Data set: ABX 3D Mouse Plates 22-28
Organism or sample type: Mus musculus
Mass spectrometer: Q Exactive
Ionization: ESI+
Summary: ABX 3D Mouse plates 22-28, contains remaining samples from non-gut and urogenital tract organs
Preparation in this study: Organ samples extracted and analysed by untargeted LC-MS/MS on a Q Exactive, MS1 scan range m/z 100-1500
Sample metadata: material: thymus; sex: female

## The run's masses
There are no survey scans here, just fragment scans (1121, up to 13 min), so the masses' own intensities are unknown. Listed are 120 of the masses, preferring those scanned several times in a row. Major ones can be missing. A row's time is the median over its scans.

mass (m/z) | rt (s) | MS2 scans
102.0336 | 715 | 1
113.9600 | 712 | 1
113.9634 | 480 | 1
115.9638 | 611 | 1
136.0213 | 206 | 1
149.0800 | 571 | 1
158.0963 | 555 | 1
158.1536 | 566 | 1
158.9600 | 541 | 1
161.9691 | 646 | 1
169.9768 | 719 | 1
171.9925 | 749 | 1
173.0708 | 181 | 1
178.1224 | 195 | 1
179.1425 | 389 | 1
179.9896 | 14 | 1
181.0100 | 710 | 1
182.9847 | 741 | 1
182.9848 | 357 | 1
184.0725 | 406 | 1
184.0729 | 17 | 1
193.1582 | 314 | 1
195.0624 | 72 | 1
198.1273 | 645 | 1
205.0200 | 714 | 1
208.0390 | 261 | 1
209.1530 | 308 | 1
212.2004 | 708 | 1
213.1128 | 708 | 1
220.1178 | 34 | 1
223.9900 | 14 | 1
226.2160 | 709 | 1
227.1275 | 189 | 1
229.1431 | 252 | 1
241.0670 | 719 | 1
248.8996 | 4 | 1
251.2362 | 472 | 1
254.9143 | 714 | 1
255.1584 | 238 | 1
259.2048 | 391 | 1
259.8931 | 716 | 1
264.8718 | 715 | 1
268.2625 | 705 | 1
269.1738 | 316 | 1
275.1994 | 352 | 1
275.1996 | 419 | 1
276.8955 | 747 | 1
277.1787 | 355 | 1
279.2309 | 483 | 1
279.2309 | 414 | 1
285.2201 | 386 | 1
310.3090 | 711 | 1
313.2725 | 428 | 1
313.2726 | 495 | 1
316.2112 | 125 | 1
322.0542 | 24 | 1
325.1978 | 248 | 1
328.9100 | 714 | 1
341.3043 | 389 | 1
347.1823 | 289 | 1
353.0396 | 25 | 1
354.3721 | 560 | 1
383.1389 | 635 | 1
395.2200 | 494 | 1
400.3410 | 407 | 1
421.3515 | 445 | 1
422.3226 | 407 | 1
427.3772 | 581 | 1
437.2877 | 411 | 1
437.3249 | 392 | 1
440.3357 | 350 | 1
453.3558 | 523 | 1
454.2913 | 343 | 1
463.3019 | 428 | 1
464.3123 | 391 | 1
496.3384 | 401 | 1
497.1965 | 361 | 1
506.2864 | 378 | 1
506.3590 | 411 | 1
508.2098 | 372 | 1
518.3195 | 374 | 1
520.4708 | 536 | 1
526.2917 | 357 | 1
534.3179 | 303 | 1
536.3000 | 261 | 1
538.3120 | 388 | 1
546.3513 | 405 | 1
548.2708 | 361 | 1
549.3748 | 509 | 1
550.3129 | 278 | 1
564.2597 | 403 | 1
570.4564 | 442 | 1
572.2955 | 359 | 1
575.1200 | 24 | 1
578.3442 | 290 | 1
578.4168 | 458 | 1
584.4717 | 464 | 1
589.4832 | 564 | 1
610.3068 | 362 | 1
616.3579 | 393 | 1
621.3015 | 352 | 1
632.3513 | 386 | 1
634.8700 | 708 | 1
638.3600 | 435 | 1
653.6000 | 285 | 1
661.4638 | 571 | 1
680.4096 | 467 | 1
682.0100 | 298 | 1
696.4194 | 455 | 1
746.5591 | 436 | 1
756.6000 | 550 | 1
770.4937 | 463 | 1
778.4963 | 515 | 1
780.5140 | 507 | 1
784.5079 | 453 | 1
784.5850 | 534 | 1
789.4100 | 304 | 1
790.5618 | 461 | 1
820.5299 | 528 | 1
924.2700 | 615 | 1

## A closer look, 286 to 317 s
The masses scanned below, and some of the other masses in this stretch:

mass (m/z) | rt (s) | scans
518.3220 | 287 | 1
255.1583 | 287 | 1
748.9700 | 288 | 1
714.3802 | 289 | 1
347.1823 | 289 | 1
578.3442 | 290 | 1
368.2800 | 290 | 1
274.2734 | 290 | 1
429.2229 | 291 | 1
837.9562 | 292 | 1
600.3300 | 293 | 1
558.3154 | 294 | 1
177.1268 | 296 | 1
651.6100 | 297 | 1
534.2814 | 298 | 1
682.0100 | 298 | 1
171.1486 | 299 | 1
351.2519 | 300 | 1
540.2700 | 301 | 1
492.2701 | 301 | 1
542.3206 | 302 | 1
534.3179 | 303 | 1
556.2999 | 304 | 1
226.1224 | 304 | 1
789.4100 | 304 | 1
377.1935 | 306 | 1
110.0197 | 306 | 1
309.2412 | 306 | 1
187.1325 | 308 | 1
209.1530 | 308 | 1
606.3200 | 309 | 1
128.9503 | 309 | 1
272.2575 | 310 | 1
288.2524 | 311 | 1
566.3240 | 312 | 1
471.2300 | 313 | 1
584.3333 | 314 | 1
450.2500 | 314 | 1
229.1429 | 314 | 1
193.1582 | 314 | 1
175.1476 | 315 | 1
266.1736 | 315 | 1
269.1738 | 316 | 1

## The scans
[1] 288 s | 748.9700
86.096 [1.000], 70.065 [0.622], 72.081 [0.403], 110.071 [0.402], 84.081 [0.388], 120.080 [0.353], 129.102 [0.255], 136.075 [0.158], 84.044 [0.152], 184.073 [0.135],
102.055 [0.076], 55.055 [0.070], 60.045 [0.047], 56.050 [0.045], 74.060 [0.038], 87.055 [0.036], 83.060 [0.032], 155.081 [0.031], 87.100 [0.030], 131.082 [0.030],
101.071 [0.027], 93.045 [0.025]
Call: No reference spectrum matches. No formula scored well. By mass alone: 136.075 C8H10NO+, 129.102 C6H13N2O+, 120.080 C8H10N+, 110.071 C5H8N3+, 102.055 C4H8NO2+, 86.096 C5H12N+, 84.081 C5H10N+, 84.044 C4H6NO+, 72.081 C4H10N+, 70.065 C4H8N+, 55.055 C4H7+. Possible markers: 136.075 (tyrosine immonium), 120.080 (phenylalanine immonium), 110.071 (histidine immonium).

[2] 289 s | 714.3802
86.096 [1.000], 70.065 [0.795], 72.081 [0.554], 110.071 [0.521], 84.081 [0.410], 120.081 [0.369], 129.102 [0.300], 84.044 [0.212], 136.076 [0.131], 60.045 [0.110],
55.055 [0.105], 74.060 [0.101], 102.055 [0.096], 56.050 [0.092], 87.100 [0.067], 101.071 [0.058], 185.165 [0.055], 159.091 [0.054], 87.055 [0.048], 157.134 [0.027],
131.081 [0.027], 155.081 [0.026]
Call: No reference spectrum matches. No formula scored well. By mass alone: 159.091 C10H11N2+, 136.076 C8H10NO+, 129.102 C6H13N2O+, 120.081 C8H10N+, 110.071 C5H8N3+, 102.055 C4H8NO2+, 101.071 C4H9N2O+, 86.096 C5H12N+, 84.081 C5H10N+, 84.044 C4H6NO+, 74.060 C3H8NO+, 72.081 C4H10N+, 70.065 C4H8N+, 60.045 C2H6NO+, 56.050 C3H6N+, 55.055 C4H7+. Possible markers: 120.081 (phenylalanine immonium), 110.071 (histidine immonium), 86.096 (leucine or isoleucine immonium).

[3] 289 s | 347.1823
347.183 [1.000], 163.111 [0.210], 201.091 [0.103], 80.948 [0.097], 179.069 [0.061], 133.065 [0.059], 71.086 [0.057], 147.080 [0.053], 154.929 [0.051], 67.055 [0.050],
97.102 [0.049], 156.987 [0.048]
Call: Ion formula probably C18H28NaO5+. A better scan would help confirm this. Estimated probability 0.84.
Fragment ions:
  347.183 = precursor
  163.111 = C11H15O+
  147.080 = C10H11O+
  133.065 = C9H9O+
  71.086 = C5H11+
  67.055 = C5H7+

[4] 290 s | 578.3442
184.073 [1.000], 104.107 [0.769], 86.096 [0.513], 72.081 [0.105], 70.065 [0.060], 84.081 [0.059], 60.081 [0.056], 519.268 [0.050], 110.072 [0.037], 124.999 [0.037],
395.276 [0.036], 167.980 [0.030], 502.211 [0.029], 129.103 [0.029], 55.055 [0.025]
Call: Probably PC 20:2;O, C28H52NO9P, as [M+H]+. Estimated probability 0.82.
Fragment ions:
  184.073 = C5H15NO4P+
  104.107 = C5H14NO+
  86.096 = C5H12N+
  84.081 = C5H10N+
  72.081 = C4H10N+
  70.065 = C4H8N+
  60.081 = C3H10N+

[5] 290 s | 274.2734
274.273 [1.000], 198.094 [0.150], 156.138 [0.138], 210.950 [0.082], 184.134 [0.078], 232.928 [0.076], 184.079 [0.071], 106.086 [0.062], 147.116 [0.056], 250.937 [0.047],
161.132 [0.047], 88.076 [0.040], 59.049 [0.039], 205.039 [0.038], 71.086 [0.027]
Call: Ion formula probably C16H36NO2+. A better scan would help confirm this.

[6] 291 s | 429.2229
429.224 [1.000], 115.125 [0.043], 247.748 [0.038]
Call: Ion formula probably C23H34NaO6+. A better scan would help confirm this.

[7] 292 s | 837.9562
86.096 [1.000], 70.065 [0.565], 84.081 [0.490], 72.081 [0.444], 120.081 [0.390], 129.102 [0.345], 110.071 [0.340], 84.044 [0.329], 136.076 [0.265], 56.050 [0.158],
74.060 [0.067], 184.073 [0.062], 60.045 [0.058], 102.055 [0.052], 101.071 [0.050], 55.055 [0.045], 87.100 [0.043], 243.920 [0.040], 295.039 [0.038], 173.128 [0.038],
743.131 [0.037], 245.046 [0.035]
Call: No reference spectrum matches. No formula scored well. By mass alone: 136.076 C8H10NO+, 129.102 C6H13N2O+, 120.081 C8H10N+, 110.071 C5H8N3+, 102.055 C4H8NO2+, 101.071 C4H9N2O+, 86.096 C5H12N+, 84.081 C5H10N+, 84.044 C4H6NO+, 74.060 C3H8NO+, 72.081 C4H10N+, 70.065 C4H8N+, 60.045 C2H6NO+, 56.050 C3H6N+. Possible markers: 136.076 (tyrosine immonium), 120.081 (phenylalanine immonium), 110.071 (histidine immonium).

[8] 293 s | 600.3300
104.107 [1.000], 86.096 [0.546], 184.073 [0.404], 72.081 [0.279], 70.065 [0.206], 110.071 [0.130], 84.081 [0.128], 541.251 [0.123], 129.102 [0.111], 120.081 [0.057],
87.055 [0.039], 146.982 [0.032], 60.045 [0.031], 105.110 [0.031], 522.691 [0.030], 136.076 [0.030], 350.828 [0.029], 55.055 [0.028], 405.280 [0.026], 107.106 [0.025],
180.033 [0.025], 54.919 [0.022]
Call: A weak lead: PC 22:5;O, C30H50NO9P, [M+H]+. A better scan would help confirm this. Estimated probability 0.60.
Fragment ions:
  184.073 = C5H15NO4P+
  120.081 = C8H10N+
  104.107 = C5H14NO+
  86.096 = C5H12N+
  84.081 = C5H10N+
  72.081 = C4H10N+
  70.065 = C4H8N+

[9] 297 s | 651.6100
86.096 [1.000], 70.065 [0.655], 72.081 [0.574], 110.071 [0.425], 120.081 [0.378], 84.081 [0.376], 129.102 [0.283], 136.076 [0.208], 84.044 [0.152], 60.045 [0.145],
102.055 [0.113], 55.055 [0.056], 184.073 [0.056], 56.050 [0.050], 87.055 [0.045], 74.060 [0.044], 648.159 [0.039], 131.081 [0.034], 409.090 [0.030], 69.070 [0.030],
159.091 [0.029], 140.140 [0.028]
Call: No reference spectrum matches. No formula scored well. By mass alone: 136.076 C8H10NO+, 129.102 C6H13N2O+, 120.081 C8H10N+, 110.071 C5H8N3+, 102.055 C4H8NO2+, 86.096 C5H12N+, 84.081 C5H10N+, 84.044 C4H6NO+, 72.081 C4H10N+, 70.065 C4H8N+, 60.045 C2H6NO+, 56.050 C3H6N+, 55.055 C4H7+. Possible markers: 136.076 (tyrosine immonium), 120.081 (phenylalanine immonium), 110.071 (histidine immonium).

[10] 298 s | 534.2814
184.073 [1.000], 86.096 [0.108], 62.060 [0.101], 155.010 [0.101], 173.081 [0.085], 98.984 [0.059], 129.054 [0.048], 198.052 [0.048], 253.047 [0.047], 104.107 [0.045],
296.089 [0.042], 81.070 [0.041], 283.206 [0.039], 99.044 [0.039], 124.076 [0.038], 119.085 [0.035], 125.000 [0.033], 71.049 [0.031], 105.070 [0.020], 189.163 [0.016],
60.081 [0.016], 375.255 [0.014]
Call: Ion formula probably C25H45NO9P+. This ion alone may not settle the call. Estimated probability 0.56.
Fragment ions:
  296.089 = C10H19NO7P+
  253.047 = C8H14O7P+
  198.052 = C5H13NO5P+
  184.073 = C5H15NO4P+
  173.081 = C8H13O4+
  155.010 = C3H8O5P+
  129.054 = C6H9O3+
  104.107 = C5H14NO+
  98.984 = H4O4P+
  86.096 = C5H12N+
  81.070 = C6H9+
  62.060 = C2H8NO+

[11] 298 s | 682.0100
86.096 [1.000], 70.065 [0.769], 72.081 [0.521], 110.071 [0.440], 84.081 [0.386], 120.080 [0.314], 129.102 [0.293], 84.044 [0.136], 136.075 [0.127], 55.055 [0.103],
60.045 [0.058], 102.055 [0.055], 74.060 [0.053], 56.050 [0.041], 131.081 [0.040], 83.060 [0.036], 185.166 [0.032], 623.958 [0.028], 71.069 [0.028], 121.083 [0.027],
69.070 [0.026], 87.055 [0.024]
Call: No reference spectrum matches. No formula scored well. By mass alone: 136.075 C8H10NO+, 129.102 C6H13N2O+, 120.080 C8H10N+, 110.071 C5H8N3+, 102.055 C4H8NO2+, 86.096 C5H12N+, 84.081 C5H10N+, 84.044 C4H6NO+, 74.060 C3H8NO+, 72.081 C4H10N+, 70.065 C4H8N+, 60.045 C2H6NO+, 55.055 C4H7+. Possible markers: 120.080 (phenylalanine immonium), 110.071 (histidine immonium), 86.096 (leucine or isoleucine immonium).

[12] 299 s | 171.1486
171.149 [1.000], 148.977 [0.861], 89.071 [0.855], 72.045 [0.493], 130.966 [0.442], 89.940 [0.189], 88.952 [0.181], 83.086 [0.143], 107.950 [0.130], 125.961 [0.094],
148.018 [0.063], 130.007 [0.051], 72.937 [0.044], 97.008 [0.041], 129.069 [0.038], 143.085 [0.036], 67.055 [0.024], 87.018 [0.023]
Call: Ion formula probably C9H19N2O+.

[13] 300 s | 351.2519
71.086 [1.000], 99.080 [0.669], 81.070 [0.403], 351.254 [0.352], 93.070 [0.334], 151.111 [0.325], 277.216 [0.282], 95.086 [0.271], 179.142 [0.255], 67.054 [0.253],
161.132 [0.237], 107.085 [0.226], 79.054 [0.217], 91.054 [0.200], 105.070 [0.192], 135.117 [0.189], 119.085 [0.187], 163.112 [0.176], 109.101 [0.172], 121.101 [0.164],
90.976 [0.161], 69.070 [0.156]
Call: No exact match. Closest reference: FA 18:3;O ([M+H]+ 295.2268), shifted by +56.0262 (+C3H4O). Likely C21H34O4, observed as [M+H]+. The scaffold is a hypothesis.
Fragment ions:
  351.254 = precursor
  277.216 = C18H29O2+
  179.142 = C12H19O+
  163.112 = C11H15O+
  161.132 = C12H17+
  151.111 = C10H15O+
  135.117 = C10H15+
  121.101 = C9H13+
  119.085 = C9H11+
  109.101 = C8H13+
  107.085 = C8H11+
  105.070 = C8H9+
  99.080 = C6H11O+
  95.086 = C7H11+
  93.070 = C7H9+
  91.054 = C7H7+
  81.070 = C6H9+
  79.054 = C6H7+
  71.086 = C5H11+
  69.070 = C5H9+
  67.054 = C5H7+

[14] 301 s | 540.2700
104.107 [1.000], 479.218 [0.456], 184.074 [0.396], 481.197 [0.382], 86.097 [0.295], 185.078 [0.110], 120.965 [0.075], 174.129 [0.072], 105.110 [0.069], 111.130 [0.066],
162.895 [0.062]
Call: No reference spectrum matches. No formula scored well. Neutral losses: C3H9N to 481.197. By mass alone: 104.107 C5H14NO+, 86.097 C5H12N+. Possible markers: 104.107 (choline).

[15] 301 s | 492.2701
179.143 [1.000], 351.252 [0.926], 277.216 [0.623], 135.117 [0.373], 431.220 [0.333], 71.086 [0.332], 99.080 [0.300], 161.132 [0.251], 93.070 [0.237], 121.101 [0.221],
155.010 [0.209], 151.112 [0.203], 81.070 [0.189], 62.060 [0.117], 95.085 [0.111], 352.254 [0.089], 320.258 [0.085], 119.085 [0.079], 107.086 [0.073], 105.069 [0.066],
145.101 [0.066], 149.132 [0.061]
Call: A weak lead: LPE 18:3;O, C23H42NO8P, [M+H]+. Estimated probability 0.69.
Fragment ions:
  431.220 = C21H36O7P+
  351.252 = C21H35O4+
  320.258 = C20H34NO2+
  277.216 = C18H29O2+
  179.143 = C12H19O+
  161.132 = C12H17+
  155.010 = C3H8O5P+
  151.112 = C10H15O+
  149.132 = C11H17+
  145.101 = C11H13+
  135.117 = C10H15+
  121.101 = C9H13+
  119.085 = C9H11+
  107.086 = C8H11+
  105.069 = C8H9+
  99.080 = C6H11O+
  95.085 = C7H11+
  93.070 = C7H9+
  81.070 = C6H9+
  71.086 = C5H11+
  62.060 = C2H8NO+

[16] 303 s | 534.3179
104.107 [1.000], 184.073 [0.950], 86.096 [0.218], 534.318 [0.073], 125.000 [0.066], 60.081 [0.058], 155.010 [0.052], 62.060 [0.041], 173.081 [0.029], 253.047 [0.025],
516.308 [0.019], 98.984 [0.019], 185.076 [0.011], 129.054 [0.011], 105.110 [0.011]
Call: Probably PC 18:2, C26H48NO8P, as [M+H]+. Estimated probability 0.88.
Fragment ions:
  534.318 = precursor
  184.073 = C5H15NO4P+
  155.010 = C3H8O5P+
  125.000 = C2H6O4P+
  104.107 = C5H14NO+
  86.096 = C5H12N+
  62.060 = C2H8NO+
  60.081 = C3H10N+

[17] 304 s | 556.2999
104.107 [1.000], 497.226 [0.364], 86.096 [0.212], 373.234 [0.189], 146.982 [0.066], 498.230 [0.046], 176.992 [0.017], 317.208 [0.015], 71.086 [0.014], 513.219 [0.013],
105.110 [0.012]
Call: Elutes with scan 16, and the two masses fit one molecule, C26H48NO8P, as [M+H]+ there and [M+Na]+ here. That would make the ion C26H48NNaO8P+.
Fragment ions:
  497.226 = C23H39NaO8P+
  146.982 = C2H5NaO4P+
  104.107 = C5H14NO+
  86.096 = C5H12N+
Structure candidates for C26H48NO8P [M+Na]+, most likely first:
  CCCCCc1oc(CCCCCCC(=O)OCC(O)COP(=O)([O-])OCC[N+](C)(C)C)c(C)c1C (in silico) (0.12)
  CCCCCc1oc(CCCCCCC(=O)OC(CO)COP(=O)([O-])OCC[N+](C)(C)C)c(C)c1C (in silico) (0.05)
  other (0.83)

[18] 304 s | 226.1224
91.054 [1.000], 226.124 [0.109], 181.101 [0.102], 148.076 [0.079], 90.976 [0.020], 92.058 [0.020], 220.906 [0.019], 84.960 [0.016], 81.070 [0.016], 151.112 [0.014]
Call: The ion is C15H16NO+. Estimated probability 1.00.
Fragment ions:
  226.124 = precursor
  181.101 = C14H13+
  148.076 = C9H10NO+
  91.054 = C7H7+

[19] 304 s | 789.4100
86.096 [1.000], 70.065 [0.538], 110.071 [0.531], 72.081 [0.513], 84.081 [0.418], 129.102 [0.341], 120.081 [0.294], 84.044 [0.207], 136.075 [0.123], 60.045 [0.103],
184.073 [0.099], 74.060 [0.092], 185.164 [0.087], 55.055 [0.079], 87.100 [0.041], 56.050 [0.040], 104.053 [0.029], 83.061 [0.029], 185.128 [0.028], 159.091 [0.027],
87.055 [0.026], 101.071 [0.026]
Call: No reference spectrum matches. No formula scored well. By mass alone: 136.075 C8H10NO+, 129.102 C6H13N2O+, 120.081 C8H10N+, 110.071 C5H8N3+, 86.096 C5H12N+, 84.081 C5H10N+, 84.044 C4H6NO+, 74.060 C3H8NO+, 72.081 C4H10N+, 70.065 C4H8N+, 60.045 C2H6NO+, 55.055 C4H7+. Possible markers: 120.081 (phenylalanine immonium), 110.071 (histidine immonium), 84.081 (lysine or pipecolate immonium).

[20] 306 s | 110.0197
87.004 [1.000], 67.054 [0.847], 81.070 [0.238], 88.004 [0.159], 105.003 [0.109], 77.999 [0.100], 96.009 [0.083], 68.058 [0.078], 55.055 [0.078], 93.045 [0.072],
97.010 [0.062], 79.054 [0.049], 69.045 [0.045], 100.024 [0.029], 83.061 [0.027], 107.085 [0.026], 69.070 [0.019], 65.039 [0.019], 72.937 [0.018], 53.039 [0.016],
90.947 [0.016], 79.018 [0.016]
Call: Likely inorganic or metal-containing ion. A better scan would help confirm this. Estimated probability 0.89.

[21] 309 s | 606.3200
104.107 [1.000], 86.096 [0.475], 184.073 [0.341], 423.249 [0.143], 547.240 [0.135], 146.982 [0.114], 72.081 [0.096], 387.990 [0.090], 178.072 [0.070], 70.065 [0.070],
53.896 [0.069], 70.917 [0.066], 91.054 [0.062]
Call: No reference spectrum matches. No formula scored well. By mass alone: 104.107 C5H14NO+, 91.054 C7H7+, 86.096 C5H12N+, 72.081 C4H10N+, 70.065 C4H8N+. Possible markers: 104.107 (choline).

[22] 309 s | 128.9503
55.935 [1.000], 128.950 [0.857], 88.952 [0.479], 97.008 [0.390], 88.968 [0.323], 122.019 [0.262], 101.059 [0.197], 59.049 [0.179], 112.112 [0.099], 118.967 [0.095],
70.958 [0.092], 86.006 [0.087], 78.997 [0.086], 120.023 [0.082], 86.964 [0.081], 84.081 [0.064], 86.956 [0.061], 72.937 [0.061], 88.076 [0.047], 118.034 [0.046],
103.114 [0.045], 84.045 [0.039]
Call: Likely inorganic or metal-containing ion. Estimated probability 0.80.

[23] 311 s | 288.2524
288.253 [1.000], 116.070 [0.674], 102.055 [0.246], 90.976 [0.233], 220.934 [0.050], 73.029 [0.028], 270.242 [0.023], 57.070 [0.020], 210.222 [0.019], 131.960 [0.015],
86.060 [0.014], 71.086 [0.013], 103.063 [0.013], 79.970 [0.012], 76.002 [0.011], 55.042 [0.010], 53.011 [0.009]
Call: [M+H]+ of C16H33NO3; probably 2-(dodecylamino)-3-hydroxybutanoic acid, CCCCCCCCCCCCNC(C(=O)O)C(C)O or a near isomer. Estimated probability 0.80. Class: Carboxylic acids and derivatives.
Fragment ions:
  288.253 = precursor
  116.070 = C5H10NO2+
  102.055 = C4H8NO2+
  73.029 = C3H5O2+
Structure candidates for C16H33NO3 [M+H]+, most likely first:
  2-(dodecylamino)-3-hydroxybutanoic acid, CCCCCCCCCCCCNC(C(=O)O)C(C)O (0.35)
  3-[2-hydroxydodecyl(methyl)amino]propanoic acid, CCCCCCCCCCC(O)CN(C)CCC(=O)O (0.06)
  other (0.59)

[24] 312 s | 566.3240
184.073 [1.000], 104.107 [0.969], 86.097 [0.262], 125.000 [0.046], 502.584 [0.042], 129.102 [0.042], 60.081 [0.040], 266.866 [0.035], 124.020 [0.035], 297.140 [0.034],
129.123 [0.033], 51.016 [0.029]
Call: A weak lead: LPC 22:7, C30H48NO7P, [M+H]+. A better scan would help confirm this. Estimated probability 0.62.
Fragment ions:
  184.073 = C5H15NO4P+
  125.000 = C2H6O4P+
  104.107 = C5H14NO+
  86.097 = C5H12N+

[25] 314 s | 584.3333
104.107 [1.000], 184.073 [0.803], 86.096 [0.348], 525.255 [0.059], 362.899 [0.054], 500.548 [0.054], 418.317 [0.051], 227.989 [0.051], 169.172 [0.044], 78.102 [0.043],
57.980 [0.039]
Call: A weak lead: LPC 22:6;O, C30H50NO8P, [M+H]+. A better scan would help confirm this. Estimated probability 0.55.
Fragment ions:
  184.073 = C5H15NO4P+
  104.107 = C5H14NO+
  86.096 = C5H12N+

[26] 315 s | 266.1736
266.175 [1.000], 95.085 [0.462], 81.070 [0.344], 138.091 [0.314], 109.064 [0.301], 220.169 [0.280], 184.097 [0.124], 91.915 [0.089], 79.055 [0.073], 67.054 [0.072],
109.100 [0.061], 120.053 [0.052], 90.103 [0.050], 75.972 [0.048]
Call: The ion is C15H24NO3+. Estimated probability 0.99.
Fragment ions:
  266.175 = precursor
  220.169 = C14H22NO+
  184.097 = C9H14NO3+
  138.091 = C8H12NO+
  109.100 = C8H13+
  109.064 = C7H9O+
  95.085 = C7H11+
  81.070 = C6H9+
  79.055 = C6H7+
  67.054 = C5H7+

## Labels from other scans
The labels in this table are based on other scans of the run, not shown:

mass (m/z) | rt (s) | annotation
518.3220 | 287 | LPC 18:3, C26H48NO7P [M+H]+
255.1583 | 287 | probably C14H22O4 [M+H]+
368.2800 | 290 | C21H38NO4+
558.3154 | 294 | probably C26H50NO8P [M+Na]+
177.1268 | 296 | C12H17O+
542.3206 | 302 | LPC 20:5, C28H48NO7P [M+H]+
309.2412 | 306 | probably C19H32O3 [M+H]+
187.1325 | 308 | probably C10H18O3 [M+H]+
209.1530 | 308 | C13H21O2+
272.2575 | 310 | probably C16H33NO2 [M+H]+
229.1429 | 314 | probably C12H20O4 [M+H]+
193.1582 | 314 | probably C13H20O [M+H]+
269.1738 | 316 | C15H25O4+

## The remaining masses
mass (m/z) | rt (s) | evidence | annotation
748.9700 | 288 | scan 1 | not assigned
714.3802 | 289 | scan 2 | not assigned
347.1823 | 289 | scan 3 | tentatively C18H28NaO5+
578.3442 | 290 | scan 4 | likely PC 20:2;O, C28H52NO9P [M+H]+
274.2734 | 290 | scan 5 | tentatively C16H36NO2+
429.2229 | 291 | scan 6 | tentatively C23H34NaO6+
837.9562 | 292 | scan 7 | not assigned
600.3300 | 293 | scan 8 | tentatively PC 22:5;O, C30H50NO9P [M+H]+
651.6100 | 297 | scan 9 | not assigned
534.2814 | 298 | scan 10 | tentatively C25H45NO9P+
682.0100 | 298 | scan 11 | not assigned
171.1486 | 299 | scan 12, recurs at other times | tentatively C9H19N2O+ (perhaps background, or a peak's tail)
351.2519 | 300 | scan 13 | probably C21H34O4 [M+H]+
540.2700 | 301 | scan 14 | not assigned
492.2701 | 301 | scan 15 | tentatively LPE 18:3;O, C23H42NO8P [M+H]+
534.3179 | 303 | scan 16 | likely PC 18:2, C26H48NO8P [M+H]+
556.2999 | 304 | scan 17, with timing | probably [M+Na]+ of the molecule that gives 534.3179 (likely PC 18:2)
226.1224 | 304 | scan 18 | C15H16NO+
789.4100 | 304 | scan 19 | not assigned
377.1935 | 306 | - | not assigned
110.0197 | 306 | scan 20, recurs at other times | probably an inorganic or metal-containing ion (perhaps background, or a peak's tail)
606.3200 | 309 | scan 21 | not assigned
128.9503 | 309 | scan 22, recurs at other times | probably an inorganic or metal-containing ion (perhaps background, or a peak's tail)
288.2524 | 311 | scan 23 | likely 2-(dodecylamino)-3-hydroxybutanoic acid or an isomer, C16H33NO3 [M+H]+
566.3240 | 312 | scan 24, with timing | tentatively LPC 22:7, C30H48NO7P [M+H]+, though it may just be [M+H-H2O]+ of the molecule that gives 584.3333 (tentatively LPC 22:6;O)
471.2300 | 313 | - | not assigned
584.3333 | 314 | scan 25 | tentatively LPC 22:6;O, C30H50NO8P [M+H]+
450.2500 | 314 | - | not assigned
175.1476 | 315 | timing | probably [M+H-H2O]+ of the molecule that gives 193.1582 (C13H20O)
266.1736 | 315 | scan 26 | C15H24NO3+

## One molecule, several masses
- At 303 s, 2 masses probably come from one molecule, likely PC 18:2 (C26H48NO8P): 534.3179 [M+H]+ and 556.2999 [M+Na]+.
- At 314 s, 2 masses probably come from one molecule, C13H20O: 193.1582 [M+H]+ and 175.1476 [M+H-H2O]+.